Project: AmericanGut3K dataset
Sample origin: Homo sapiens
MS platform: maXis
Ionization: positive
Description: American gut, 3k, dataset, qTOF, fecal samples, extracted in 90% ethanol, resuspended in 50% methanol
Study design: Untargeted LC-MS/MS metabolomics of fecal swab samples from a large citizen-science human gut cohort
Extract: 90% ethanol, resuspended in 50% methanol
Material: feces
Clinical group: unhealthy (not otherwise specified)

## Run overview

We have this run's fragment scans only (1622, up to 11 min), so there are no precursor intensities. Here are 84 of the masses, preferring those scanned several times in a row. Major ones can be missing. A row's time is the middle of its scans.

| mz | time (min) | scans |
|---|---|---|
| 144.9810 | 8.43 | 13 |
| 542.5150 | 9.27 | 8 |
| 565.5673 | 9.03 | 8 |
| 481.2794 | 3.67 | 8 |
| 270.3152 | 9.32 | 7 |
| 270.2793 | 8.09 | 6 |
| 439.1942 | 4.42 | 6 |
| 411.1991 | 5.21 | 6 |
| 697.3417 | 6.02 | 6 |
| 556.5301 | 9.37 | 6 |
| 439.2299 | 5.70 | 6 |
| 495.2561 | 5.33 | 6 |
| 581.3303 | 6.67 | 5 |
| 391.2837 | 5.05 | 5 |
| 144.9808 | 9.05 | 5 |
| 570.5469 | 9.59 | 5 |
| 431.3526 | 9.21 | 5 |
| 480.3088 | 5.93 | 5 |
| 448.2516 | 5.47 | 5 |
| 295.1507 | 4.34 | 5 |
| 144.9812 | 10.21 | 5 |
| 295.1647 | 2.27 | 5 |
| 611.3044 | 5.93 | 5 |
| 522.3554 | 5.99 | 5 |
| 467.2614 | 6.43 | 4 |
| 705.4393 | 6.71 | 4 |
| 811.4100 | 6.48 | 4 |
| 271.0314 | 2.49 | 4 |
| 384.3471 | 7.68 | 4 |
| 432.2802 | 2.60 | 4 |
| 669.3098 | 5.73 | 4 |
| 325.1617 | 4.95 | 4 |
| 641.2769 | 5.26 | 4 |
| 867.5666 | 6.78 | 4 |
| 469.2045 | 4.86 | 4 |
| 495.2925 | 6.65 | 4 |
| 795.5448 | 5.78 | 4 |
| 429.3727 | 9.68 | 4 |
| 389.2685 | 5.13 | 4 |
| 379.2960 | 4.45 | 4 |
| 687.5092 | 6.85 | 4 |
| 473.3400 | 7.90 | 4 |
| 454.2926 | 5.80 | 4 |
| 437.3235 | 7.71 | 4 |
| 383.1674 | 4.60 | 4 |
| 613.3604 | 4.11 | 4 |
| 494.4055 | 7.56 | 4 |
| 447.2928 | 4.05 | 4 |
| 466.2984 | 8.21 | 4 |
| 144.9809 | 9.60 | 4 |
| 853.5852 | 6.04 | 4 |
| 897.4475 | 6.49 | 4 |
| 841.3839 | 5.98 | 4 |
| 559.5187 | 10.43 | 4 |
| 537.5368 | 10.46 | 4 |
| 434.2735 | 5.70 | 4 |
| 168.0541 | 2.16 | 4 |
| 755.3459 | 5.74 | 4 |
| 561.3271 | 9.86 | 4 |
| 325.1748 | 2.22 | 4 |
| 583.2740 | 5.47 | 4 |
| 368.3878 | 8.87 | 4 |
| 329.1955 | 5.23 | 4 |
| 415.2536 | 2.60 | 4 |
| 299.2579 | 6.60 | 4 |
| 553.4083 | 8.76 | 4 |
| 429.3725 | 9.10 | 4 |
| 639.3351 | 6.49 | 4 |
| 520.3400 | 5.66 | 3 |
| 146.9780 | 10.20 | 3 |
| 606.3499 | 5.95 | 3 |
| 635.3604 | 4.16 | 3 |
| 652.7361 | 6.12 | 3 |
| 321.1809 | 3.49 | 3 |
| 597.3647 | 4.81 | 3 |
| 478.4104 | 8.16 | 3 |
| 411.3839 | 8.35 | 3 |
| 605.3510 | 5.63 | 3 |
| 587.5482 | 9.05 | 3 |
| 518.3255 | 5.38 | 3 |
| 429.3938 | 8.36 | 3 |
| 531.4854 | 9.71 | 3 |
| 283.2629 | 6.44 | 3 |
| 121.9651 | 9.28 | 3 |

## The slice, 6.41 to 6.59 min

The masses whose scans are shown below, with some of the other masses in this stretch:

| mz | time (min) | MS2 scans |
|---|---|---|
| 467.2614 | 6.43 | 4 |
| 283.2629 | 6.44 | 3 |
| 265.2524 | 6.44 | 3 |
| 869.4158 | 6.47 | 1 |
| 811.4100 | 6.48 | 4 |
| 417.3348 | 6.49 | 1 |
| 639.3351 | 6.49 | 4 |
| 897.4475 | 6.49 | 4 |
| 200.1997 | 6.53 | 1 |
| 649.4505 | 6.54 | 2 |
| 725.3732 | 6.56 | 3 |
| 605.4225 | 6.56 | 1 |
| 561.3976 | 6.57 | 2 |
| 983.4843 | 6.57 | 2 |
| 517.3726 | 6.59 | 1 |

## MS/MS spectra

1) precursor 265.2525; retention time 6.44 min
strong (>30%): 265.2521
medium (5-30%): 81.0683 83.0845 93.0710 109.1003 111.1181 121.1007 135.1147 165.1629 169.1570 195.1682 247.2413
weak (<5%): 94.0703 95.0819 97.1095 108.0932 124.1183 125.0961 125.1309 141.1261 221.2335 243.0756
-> Tentative composition C18H33O+. A better scan would help confirm this.

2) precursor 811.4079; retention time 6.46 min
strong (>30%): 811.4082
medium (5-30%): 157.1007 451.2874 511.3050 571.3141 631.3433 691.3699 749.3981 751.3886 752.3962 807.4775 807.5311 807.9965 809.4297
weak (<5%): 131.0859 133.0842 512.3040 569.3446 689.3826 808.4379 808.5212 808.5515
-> Tentative composition C41H63O16+. A better scan would help confirm this.

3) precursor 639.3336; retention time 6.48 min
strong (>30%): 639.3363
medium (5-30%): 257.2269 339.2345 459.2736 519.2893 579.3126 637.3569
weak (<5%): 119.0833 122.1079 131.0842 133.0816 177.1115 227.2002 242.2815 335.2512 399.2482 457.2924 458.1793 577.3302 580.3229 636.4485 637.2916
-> Tentative composition C31H52NaO12+. A better scan would help confirm this.
Fragment ions: 131.0842 C10H11+; 177.1115 C8H17O4+; 227.2002 C14H27O2+; 257.2269 C19H29+; 399.2482 C23H36NaO4+; 459.2736 C25H40NaO6+ loss of C6H12O6; 519.2893 C27H44NaO8+ loss of C4H8O4; 577.3302 C30H50NaO9+ loss of CH2O3; 579.3126 C29H48NaO10+ loss of C2H4O2; 639.3363 C31H52NaO12+ (precursor)

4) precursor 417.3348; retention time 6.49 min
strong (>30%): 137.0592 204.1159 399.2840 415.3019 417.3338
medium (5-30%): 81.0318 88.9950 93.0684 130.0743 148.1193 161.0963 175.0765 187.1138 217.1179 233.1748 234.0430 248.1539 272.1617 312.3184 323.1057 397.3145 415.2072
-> Tentative composition C27H45O3+. Much of the strong signal is not assigned to this ion.

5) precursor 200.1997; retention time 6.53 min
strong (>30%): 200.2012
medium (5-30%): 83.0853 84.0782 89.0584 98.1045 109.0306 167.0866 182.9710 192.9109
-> The ion is C12H26NO+. A better scan would help confirm this.

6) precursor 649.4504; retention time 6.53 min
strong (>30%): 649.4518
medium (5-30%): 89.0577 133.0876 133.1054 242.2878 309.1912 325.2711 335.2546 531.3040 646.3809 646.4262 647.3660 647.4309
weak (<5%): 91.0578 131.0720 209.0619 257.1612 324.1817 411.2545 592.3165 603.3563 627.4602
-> Tentative composition C32H66NaO11+. A better scan would help confirm this.

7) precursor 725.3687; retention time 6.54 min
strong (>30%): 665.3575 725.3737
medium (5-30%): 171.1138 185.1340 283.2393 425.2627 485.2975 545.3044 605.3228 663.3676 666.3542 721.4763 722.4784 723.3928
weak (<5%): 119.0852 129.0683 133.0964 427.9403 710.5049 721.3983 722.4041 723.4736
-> Tentative composition C35H58NaO14+. A better scan would help confirm this.

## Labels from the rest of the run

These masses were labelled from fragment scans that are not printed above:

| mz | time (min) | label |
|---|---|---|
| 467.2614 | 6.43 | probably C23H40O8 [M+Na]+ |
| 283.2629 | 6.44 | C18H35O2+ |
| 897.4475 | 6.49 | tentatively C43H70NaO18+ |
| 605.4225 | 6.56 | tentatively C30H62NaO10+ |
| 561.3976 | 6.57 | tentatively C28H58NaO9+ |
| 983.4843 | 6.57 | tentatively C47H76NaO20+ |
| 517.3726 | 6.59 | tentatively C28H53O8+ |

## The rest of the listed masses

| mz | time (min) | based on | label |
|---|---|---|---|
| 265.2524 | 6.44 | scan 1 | tentatively C18H33O+ |
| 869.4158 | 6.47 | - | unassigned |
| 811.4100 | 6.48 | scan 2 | tentatively C41H63O16+ |
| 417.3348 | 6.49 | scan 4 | tentatively C27H45O3+ (the spectrum may be mixed) |
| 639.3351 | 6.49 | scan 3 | tentatively C31H52NaO12+ |
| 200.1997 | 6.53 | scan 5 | probably C12H26NO+ |
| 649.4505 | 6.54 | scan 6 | tentatively C32H66NaO11+ |
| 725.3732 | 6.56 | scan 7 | tentatively C35H58NaO14+ |